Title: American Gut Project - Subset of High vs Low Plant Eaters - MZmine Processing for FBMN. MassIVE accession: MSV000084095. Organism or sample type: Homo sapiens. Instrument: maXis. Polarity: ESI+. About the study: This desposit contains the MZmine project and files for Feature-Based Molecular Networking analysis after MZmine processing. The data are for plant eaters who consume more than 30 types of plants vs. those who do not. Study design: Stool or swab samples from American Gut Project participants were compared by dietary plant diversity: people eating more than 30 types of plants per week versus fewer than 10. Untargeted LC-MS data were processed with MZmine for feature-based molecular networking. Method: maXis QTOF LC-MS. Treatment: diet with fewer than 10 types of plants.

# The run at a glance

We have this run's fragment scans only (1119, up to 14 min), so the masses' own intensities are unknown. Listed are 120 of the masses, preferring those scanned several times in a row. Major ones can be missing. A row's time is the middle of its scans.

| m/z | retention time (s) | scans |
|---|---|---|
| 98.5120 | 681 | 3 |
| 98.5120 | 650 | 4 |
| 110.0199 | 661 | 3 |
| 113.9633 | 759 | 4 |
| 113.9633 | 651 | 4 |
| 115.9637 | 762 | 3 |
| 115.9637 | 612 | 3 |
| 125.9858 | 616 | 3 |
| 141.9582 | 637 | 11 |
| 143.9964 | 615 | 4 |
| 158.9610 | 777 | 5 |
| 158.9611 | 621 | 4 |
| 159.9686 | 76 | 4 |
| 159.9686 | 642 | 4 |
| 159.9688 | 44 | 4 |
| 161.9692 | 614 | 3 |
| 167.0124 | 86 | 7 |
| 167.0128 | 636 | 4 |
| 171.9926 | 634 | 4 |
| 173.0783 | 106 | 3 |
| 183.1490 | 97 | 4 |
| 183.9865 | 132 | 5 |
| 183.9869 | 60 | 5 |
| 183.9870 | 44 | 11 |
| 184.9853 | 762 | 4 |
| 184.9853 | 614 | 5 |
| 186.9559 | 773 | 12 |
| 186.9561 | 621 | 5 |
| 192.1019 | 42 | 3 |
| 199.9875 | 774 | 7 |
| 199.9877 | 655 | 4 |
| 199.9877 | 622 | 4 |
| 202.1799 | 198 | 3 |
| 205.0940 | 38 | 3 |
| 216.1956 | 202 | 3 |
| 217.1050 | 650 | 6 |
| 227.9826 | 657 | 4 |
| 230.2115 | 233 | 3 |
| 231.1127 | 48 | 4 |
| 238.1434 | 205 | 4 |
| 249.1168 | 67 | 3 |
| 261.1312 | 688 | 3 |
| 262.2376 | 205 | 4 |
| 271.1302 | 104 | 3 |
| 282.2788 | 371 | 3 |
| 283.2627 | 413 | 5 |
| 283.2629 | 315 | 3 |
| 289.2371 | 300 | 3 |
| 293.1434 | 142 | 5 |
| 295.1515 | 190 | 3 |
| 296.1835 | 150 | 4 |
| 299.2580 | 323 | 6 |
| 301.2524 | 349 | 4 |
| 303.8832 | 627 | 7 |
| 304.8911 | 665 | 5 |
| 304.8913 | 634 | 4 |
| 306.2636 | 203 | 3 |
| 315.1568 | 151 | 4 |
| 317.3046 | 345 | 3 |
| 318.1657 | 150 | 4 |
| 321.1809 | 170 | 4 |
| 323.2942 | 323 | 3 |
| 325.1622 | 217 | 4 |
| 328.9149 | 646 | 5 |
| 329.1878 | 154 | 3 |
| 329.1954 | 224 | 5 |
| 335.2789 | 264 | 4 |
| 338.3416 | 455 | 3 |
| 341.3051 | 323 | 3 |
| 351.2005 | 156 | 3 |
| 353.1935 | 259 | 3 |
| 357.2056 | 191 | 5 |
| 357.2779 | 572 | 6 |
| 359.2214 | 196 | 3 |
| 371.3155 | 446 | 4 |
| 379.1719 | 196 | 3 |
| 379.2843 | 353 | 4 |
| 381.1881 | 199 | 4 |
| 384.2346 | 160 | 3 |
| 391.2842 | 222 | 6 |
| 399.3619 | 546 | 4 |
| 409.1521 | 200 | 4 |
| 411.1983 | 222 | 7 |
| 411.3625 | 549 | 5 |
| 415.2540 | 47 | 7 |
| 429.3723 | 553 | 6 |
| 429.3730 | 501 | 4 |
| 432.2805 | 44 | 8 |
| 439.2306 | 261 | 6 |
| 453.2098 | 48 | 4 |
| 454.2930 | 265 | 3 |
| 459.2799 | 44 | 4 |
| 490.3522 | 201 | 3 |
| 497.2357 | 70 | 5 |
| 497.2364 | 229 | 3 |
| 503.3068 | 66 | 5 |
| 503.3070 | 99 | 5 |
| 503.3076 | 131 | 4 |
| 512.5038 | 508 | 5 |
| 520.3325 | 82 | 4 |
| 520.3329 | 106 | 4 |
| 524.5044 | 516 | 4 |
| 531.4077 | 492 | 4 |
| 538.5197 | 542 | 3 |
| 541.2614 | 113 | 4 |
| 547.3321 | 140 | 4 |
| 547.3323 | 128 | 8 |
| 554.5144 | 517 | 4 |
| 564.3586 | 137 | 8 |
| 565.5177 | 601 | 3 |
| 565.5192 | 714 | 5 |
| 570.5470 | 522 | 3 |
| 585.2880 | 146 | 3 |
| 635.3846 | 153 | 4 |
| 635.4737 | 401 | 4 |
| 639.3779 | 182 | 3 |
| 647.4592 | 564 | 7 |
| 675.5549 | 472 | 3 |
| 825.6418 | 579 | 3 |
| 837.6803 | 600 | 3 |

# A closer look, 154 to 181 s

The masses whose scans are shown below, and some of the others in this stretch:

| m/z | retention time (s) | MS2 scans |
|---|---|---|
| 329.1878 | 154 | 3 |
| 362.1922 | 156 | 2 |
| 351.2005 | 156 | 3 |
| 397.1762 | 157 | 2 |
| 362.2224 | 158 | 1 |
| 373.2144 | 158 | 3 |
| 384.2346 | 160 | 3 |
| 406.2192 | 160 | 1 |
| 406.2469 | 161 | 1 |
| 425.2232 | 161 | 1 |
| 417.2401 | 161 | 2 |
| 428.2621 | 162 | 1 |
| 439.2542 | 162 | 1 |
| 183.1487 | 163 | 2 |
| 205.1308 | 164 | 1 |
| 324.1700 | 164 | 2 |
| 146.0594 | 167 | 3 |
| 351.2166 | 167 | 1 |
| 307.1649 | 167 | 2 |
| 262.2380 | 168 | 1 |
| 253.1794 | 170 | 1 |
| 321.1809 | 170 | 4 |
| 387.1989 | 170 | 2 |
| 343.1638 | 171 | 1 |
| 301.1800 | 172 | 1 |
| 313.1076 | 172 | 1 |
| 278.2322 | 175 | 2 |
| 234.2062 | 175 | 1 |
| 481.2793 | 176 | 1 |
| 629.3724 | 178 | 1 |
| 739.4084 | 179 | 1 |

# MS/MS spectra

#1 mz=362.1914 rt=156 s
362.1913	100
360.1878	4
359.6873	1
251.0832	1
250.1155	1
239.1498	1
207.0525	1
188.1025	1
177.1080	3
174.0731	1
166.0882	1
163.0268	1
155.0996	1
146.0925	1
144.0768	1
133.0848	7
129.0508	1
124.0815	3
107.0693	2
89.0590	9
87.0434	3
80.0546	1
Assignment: Low-mass fragments fit 107.0693 C4H11O3+, 89.0590 C4H9O2+, 87.0434 C4H7O2+. Often a marker: 89.0590 (polyethylene glycol unit); isomers are possible. Formula: undetermined. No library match.

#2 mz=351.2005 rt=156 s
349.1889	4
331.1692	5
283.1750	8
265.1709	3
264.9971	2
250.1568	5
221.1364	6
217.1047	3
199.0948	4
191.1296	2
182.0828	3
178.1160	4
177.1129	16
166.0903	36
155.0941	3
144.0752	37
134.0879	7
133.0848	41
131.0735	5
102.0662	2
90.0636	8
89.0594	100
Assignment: C16H31O8+; most likely C16H30O8 as [M+H]+. No structure assigned. A better scan would help confirm this. Estimated probability 0.71.
Peaks:
m/z 283.1750 C12H27O7+ (loss of C4H4O)
m/z 133.0848 C6H13O3+
m/z 89.0594 C4H9O2+

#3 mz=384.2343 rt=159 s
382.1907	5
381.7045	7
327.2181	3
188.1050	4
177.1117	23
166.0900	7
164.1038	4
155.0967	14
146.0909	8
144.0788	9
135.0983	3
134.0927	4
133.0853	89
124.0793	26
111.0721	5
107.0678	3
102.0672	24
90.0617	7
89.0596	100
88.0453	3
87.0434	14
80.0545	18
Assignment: Low-mass fragments fit 89.0596 C4H9O2+, 87.0434 C4H7O2+. Often a marker: 89.0596 (polyethylene glycol unit); isomers are possible. Formula: undetermined. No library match.

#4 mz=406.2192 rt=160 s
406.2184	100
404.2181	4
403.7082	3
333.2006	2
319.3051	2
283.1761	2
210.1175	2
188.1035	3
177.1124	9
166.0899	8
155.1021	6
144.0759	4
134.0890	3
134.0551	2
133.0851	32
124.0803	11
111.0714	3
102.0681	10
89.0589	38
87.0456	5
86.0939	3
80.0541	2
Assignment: Low-mass fragments fit 144.0759 C5H10N3O2+, 89.0589 C4H9O2+. Often a marker: 89.0589 (polyethylene glycol unit); isomers are possible. Formula: undetermined. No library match.

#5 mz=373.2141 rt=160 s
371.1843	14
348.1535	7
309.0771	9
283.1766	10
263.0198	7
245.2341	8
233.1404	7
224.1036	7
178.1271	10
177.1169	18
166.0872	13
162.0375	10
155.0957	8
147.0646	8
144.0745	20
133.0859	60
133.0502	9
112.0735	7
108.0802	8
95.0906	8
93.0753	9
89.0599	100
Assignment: Low-mass fragments fit 133.0859 C6H13O3+, 108.0802 C7H10N+, 89.0599 C4H9O2+. Often a marker: 133.0859 (polyethylene glycol unit), 89.0599 (polyethylene glycol unit); isomers are possible. Formula: undetermined. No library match.

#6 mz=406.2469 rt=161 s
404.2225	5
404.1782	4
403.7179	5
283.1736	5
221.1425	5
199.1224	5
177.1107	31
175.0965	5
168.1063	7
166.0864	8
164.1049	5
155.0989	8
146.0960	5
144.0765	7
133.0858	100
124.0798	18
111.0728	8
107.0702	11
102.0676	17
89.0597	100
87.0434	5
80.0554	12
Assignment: Low-mass fragments fit 146.0960 C10H12N+, 133.0858 C6H13O3+, 107.0702 C4H11O3+, 89.0597 C4H9O2+, 87.0434 C4H7O2+. Often a marker: 133.0858 (polyethylene glycol unit), 89.0597 (polyethylene glycol unit); isomers are possible. Formula: undetermined. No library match.

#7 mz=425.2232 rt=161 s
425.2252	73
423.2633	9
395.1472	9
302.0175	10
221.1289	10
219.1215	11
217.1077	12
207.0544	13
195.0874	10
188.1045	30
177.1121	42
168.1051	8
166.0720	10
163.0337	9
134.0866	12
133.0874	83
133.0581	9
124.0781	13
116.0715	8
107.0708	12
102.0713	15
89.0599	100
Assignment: Low-mass fragments fit 107.0708 C4H11O3+, 89.0599 C4H9O2+. Often a marker: 89.0599 (polyethylene glycol unit); isomers are possible. Formula: undetermined. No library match.

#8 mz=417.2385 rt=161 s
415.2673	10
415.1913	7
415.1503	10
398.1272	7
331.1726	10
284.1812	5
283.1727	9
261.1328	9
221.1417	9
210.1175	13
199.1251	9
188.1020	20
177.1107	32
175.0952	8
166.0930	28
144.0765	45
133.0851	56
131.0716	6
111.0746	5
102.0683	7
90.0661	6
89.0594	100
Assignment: Likely magnesium adduct ion: MgC13H37N4O9+. Estimated probability 0.59.

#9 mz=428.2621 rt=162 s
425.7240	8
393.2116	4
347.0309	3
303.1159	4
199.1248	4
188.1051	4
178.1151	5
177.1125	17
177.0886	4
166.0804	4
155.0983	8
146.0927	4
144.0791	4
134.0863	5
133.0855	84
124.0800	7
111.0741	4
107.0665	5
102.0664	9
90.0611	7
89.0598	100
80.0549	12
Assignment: Ion formula probably C22H38NO7+. The call may need more than this one scan. Estimated probability 0.56.
Peaks:
m/z 177.1125 C8H17O4+
m/z 133.0855 C6H13O3+
m/z 89.0598 C4H9O2+

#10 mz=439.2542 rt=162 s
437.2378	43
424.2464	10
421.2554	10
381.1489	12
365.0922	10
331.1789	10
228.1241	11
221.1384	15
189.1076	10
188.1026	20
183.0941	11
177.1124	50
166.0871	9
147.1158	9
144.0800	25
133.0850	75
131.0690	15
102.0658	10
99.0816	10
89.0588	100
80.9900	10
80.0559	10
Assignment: Low-mass fragments fit 147.1158 C11H15+, 144.0800 C10H10N+, 102.0658 C3H8N3O+, 89.0588 C4H9O2+. Often a marker: 89.0588 (polyethylene glycol unit); isomers are possible. Formula: undetermined. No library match.

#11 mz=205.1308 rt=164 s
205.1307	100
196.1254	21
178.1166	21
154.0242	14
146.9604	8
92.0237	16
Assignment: Ion formula C10H18N2NaO+; adduct and structure open. A better scan would help confirm this.

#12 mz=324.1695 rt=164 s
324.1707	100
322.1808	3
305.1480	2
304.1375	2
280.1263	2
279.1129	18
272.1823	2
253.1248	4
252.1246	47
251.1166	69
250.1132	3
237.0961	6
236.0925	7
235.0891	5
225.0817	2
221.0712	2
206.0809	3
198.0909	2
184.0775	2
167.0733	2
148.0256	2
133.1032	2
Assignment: [M+H]+ of C19H21N3O2; a weak lead is COc1ccc(-c2nc3ccc(C)cn3c2CC(=O)N(C)C)cc1 or something close to it. Estimated probability 0.51. Class: Azoles.
Ranked candidates for C19H21N3O2 [M+H]+:
COc1ccc(-c2nc3ccc(C)cn3c2CC(=O)N(C)C)cc1 13%
Cc1ccc(-c2[nH]c3cc(=O)c(C)cn3c2CC(=O)N(C)C)cc1 6%
Cc1ccc(-c2nc3c(O)cc(C)cn3c2CC(=O)N(C)C)cc1 5%
other 76%
Peaks:
m/z 324.1707 C19H22N3O2+ (precursor)
m/z 279.1129 C17H15N2O2+ (loss of C2H7N)
m/z 252.1246 C16H16N2O+•
m/z 251.1166 C16H15N2O+ (loss of C3H7NO)

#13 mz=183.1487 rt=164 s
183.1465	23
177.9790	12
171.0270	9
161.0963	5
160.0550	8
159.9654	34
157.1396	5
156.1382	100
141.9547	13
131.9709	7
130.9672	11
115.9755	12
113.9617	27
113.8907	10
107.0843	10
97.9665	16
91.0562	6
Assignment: C10H19N2O+; most likely C10H18N2O as [M+H]+. No structure assigned.

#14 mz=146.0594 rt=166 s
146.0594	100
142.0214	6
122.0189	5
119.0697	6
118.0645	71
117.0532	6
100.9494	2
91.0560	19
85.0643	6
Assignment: Ion formula C9H8NO+; adduct and structure open. A better scan would help confirm this. Estimated probability 0.94.
Peaks:
m/z 146.0594 C9H8NO+ (precursor)
m/z 118.0645 C8H8N+ (loss of CO)

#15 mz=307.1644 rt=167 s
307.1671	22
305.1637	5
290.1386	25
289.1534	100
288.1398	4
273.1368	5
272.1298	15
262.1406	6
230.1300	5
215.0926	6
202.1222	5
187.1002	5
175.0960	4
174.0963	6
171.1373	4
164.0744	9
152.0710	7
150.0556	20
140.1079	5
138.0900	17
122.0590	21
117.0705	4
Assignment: C16H23N2O4+; most likely C16H22N2O4 as [M+H]+. No structure assigned. Estimated probability 0.74.
Peaks:
m/z 307.1671 C16H23N2O4+ (precursor)
m/z 290.1386 C16H20NO4+ (loss of NH3)
m/z 289.1534 C16H21N2O3+ (loss of H2O)
m/z 202.1222 C13H16NO+
m/z 171.1373 C10H19O2+
m/z 152.0710 C8H10NO2+
m/z 150.0556 C8H8NO2+
m/z 122.0590 C7H8NO+
m/z 117.0705 C9H9+

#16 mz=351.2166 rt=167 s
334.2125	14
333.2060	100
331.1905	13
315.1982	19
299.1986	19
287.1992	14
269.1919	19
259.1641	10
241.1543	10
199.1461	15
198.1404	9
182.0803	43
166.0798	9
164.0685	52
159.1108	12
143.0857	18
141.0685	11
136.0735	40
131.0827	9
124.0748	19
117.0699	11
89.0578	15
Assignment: C20H31O5+; most likely C20H30O5 as [M+H]+. No structure assigned. Estimated probability 0.77.
Peaks:
m/z 334.2125 C20H30O4+•
m/z 333.2060 C20H29O4+ (loss of H2O)
m/z 287.1992 C19H27O2+ (loss of CH2O2 + H2O)
m/z 143.0857 C11H11+
m/z 117.0699 C9H9+

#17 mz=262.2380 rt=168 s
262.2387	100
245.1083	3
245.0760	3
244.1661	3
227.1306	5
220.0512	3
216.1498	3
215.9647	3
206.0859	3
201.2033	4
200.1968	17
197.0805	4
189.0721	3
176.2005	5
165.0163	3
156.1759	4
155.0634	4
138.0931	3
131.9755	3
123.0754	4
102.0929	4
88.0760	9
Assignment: Ion formula probably C14H32NO3+. A better scan would help confirm this.

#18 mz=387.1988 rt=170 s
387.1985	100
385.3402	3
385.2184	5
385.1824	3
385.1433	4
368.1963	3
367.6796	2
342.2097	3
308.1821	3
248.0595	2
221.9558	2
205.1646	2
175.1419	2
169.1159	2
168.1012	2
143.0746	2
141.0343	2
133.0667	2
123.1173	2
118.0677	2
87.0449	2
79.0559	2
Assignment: Ion formula probably C17H32NaO8+. This ion alone may not settle the call.

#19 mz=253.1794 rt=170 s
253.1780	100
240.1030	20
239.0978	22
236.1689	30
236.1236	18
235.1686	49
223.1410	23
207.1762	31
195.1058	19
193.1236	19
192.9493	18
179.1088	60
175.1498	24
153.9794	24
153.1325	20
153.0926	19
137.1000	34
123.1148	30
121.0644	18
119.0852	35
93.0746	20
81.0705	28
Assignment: Ion formula C15H25O3+; adduct and structure open. Some main peaks are unassigned, so the spectrum may be mixed.

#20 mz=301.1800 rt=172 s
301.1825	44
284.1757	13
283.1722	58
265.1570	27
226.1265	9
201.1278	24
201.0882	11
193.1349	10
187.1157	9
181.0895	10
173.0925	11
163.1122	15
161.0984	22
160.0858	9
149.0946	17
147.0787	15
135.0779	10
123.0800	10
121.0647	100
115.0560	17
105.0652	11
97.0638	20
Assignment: Ion formula C19H25O3+; adduct and structure open.

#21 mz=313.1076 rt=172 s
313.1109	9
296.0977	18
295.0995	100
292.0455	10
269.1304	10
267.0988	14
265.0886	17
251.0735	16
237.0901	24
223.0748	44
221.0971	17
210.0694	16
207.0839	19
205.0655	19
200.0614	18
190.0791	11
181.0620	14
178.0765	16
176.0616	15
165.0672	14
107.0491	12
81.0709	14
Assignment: C18H17O5+; most likely C18H16O5 as [M+H]+. No structure assigned.

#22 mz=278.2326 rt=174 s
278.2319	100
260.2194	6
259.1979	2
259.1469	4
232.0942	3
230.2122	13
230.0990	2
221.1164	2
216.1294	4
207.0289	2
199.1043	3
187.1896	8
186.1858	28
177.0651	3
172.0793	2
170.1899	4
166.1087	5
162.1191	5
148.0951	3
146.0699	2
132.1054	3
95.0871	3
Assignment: Ion formula probably C14H32NO4+. Estimated probability 0.59.
Peaks:
m/z 278.2319 C14H32NO4+ (precursor)
m/z 230.2122 C13H28NO2+ (loss of CH4O2)
m/z 186.1858 C11H24NO+ (loss of C3H8O3)
m/z 170.1899 C11H24N+

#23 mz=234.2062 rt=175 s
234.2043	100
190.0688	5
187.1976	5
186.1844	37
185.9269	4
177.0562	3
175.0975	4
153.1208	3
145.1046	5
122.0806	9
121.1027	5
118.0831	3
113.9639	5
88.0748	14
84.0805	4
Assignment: Low-mass fragments fit 122.0806 C4H12NO3+, 88.0748 C4H10NO+. Tentative formulas, best first: C12H28NO3+ 0.49. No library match.

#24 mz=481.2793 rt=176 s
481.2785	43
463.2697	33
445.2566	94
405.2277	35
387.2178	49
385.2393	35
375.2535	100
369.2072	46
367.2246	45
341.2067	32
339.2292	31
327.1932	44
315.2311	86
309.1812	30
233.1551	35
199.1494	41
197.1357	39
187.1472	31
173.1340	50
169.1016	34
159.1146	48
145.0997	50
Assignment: C26H41O8+; most likely C26H40O8 as [M+H]+. No structure assigned. Estimated probability 0.76.
Peaks:
m/z 481.2785 C26H41O8+ (precursor)
m/z 463.2697 C26H39O7+ (loss of H2O)
m/z 445.2566 C26H37O6+ (loss of 2 H2O)
m/z 405.2277 C23H33O6+ (loss of C3H8O2)
m/z 387.2178 C23H31O5+
m/z 375.2535 C23H35O4+
m/z 369.2072 C23H29O4+
m/z 367.2246 C24H31O3+
m/z 339.2292 C23H31O2+
m/z 315.2311 C21H31O2+
m/z 187.1472 C14H19+
m/z 169.1016 C13H13+

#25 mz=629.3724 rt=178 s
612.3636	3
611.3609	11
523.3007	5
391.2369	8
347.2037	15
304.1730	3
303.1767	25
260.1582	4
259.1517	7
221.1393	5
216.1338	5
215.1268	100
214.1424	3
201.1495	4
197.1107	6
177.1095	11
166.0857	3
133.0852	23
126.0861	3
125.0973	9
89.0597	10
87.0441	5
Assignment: C29H57O14+; most likely C29H56O14 as [M+H]+. No structure assigned. A better scan would help confirm this. Estimated probability 0.78.
Ranked candidates for C29H56O14 [M+H]+:
O=C(O)CCCCCCCC(=O)OCCOCCOCCOCCOCCOCCOCCOCCOCCOCCO (in silico) 10%
other 90%
Peaks:
m/z 611.3609 C29H55O13+ (loss of H2O)
m/z 215.1268 C11H19O4+
m/z 133.0852 C6H13O3+
m/z 89.0597 C4H9O2+
m/z 87.0441 C4H7O2+

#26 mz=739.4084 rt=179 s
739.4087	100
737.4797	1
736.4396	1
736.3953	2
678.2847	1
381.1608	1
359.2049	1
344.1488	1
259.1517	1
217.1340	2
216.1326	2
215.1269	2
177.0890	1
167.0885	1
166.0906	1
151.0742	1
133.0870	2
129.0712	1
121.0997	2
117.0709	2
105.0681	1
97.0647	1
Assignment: Ion formula probably C33H64NaO16+. This ion alone may not settle the call.

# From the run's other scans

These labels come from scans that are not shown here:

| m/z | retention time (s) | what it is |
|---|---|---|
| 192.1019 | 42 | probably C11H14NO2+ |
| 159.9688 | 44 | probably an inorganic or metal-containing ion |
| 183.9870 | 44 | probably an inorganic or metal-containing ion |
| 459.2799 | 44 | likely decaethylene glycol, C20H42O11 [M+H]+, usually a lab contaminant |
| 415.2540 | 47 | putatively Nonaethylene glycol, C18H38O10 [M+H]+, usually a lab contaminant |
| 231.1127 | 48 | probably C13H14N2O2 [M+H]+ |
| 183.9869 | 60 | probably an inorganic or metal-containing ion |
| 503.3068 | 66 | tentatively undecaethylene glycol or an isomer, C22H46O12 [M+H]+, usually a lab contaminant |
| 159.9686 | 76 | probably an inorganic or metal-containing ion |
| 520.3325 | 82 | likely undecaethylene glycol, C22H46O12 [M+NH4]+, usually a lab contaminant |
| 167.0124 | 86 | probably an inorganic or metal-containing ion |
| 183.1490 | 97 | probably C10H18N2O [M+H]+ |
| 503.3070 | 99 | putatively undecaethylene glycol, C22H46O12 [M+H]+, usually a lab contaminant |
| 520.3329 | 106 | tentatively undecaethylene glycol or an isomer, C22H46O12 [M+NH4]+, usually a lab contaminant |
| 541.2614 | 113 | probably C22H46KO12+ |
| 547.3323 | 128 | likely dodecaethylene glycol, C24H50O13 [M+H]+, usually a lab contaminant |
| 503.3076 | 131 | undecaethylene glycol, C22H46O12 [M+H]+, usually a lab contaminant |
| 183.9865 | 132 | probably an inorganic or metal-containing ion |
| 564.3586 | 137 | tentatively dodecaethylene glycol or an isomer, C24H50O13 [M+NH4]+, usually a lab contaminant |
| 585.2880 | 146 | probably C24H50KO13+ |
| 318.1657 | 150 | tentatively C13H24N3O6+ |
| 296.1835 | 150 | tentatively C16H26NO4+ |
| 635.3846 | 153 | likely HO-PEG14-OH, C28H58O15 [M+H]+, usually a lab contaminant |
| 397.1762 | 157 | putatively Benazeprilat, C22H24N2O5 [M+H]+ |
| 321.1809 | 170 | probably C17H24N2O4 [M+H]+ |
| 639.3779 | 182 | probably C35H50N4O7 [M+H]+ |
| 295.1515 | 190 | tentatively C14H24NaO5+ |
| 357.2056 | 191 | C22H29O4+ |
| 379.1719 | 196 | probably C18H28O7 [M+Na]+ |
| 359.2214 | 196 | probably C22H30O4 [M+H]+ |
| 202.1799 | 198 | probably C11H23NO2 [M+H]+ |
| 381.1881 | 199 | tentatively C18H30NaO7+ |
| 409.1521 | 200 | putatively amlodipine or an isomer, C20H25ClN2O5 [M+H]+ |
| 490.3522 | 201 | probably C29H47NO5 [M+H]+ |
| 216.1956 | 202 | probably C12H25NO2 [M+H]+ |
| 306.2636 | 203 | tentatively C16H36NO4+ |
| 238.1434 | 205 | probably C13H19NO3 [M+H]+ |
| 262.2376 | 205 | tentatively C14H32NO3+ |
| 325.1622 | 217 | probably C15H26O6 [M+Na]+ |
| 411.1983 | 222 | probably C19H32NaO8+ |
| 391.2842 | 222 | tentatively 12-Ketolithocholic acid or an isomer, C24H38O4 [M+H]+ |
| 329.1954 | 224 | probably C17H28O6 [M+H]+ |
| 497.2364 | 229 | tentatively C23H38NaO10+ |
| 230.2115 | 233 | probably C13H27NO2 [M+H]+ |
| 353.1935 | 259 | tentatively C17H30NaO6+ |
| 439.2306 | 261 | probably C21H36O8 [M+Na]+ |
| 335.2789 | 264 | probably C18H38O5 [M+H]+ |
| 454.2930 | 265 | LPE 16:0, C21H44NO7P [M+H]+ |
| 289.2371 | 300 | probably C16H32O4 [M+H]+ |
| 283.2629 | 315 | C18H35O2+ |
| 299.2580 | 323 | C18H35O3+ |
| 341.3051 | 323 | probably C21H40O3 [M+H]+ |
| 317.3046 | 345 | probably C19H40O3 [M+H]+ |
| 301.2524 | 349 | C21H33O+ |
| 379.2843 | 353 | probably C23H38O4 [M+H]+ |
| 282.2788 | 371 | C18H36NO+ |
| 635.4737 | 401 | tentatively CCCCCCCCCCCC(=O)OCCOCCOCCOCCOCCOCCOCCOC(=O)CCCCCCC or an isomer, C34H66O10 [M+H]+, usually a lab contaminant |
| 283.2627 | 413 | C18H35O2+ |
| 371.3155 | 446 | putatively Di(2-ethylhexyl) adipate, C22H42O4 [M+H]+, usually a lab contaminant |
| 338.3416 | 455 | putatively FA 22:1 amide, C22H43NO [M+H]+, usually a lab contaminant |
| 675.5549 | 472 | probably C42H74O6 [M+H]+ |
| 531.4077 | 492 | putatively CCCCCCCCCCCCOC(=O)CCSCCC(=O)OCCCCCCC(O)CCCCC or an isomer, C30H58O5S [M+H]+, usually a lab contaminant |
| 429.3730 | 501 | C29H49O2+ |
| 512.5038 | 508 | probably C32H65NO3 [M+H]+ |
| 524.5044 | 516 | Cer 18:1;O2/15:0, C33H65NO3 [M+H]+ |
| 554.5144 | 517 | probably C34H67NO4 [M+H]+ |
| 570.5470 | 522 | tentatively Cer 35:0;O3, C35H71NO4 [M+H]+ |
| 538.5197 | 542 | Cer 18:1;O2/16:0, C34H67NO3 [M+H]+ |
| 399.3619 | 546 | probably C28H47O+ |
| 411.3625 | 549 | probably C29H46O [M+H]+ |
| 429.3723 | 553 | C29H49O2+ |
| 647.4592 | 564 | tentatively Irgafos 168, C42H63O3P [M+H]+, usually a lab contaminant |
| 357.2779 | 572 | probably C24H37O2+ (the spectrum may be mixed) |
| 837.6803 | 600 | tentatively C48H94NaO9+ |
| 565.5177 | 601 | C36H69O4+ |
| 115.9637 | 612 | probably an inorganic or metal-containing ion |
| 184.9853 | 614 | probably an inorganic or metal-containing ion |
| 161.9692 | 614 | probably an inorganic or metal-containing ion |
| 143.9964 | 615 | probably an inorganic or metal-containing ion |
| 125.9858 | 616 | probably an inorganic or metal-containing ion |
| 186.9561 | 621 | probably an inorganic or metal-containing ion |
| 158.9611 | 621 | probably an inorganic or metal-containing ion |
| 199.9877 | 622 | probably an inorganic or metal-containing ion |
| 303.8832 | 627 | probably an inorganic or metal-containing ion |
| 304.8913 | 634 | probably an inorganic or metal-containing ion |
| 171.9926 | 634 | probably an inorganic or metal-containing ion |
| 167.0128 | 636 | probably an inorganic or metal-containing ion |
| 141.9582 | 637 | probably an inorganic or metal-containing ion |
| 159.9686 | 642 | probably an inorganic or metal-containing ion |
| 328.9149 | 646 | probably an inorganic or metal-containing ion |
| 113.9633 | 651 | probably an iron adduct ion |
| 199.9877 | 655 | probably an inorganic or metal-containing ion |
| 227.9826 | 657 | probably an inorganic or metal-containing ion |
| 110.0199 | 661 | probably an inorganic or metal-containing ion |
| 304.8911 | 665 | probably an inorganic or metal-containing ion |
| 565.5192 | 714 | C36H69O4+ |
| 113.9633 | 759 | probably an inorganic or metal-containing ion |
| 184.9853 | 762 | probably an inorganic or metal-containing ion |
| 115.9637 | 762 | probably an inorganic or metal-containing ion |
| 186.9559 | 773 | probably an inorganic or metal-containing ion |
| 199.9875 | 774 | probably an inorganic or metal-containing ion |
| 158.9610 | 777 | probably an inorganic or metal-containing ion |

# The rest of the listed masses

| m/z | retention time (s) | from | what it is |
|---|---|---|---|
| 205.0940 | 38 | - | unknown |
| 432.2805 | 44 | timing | probably [M+NH4]+ of the molecule that gives 415.2540 (putatively Nonaethylene glycol), usually a lab contaminant |
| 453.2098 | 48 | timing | probably [M+K]+ of the molecule that gives 415.2540 (putatively Nonaethylene glycol), usually a lab contaminant |
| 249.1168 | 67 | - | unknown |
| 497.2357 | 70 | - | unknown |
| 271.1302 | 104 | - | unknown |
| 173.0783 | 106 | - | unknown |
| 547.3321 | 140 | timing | probably [M+H]+ of the molecule that gives 564.3586 (tentatively dodecaethylene glycol or an isomer), usually a lab contaminant |
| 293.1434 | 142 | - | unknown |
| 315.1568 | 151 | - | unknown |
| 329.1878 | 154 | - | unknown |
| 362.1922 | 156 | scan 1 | unknown |
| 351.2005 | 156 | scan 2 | probably C16H30O8 [M+H]+ |
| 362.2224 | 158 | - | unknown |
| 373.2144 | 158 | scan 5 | unknown |
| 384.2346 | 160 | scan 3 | unknown |
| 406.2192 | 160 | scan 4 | unknown |
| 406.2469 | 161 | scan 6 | unknown |
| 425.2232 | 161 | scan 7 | unknown |
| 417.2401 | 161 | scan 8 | probably a magnesium adduct ion |
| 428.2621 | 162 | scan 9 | tentatively C22H38NO7+ |
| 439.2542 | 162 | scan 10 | unknown |
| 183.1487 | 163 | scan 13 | probably C10H18N2O [M+H]+ |
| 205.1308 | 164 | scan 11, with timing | probably [M+Na]+ of the molecule that gives 183.1487 (C10H18N2O) |
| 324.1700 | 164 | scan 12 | tentatively COc1ccc(-c2nc3ccc(C)cn3c2CC(=O)N(C)C)cc1 or an isomer, C19H21N3O2 [M+H]+ |
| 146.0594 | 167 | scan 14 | probably C9H8NO+ |
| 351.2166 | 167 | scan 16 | probably C20H30O5 [M+H]+ |
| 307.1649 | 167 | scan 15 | probably C16H22N2O4 [M+H]+ |
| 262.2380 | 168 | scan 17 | tentatively C14H32NO3+ |
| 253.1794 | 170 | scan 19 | probably C15H25O3+ (the spectrum may be mixed) |
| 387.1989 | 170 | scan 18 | tentatively C17H32NaO8+ |
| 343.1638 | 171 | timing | probably [M+Na]+ of the molecule that gives 321.1809 (C17H24N2O4) |
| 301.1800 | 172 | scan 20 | probably C19H25O3+ |
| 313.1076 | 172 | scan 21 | probably C18H16O5 [M+H]+ |
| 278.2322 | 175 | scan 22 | tentatively C14H32NO4+ |
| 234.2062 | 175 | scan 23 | unknown |
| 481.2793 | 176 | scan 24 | probably C26H40O8 [M+H]+ |
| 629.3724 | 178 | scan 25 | probably C29H56O14 [M+H]+ |
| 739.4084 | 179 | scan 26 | tentatively C33H64NaO16+ |
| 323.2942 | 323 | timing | probably [M+H-H2O]+ of the molecule that gives 341.3051 (C21H40O3) |
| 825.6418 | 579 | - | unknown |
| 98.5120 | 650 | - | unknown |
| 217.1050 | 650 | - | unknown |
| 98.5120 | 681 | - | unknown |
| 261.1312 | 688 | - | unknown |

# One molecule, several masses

- At 47 s, 3 masses probably come from one molecule, putatively Nonaethylene glycol (C18H38O10), usually a lab contaminant: 415.2540 [M+H]+, 432.2805 [M+NH4]+ and 453.2098 [M+K]+.
- At 137 s, 2 masses probably come from one molecule, tentatively dodecaethylene glycol or an isomer (C24H50O13), usually a lab contaminant: 564.3586 [M+NH4]+ and 547.3321 [M+H]+.
- At 163 s, 2 masses probably come from one molecule, C10H18N2O: 183.1487 [M+H]+ and 205.1308 [M+Na]+.
- At 170 s, 2 masses probably come from one molecule, C17H24N2O4: 321.1809 [M+H]+ and 343.1638 [M+Na]+.
- At 323 s, 2 masses probably come from one molecule, C21H40O3: 341.3051 [M+H]+ and 323.2942 [M+H-H2O]+.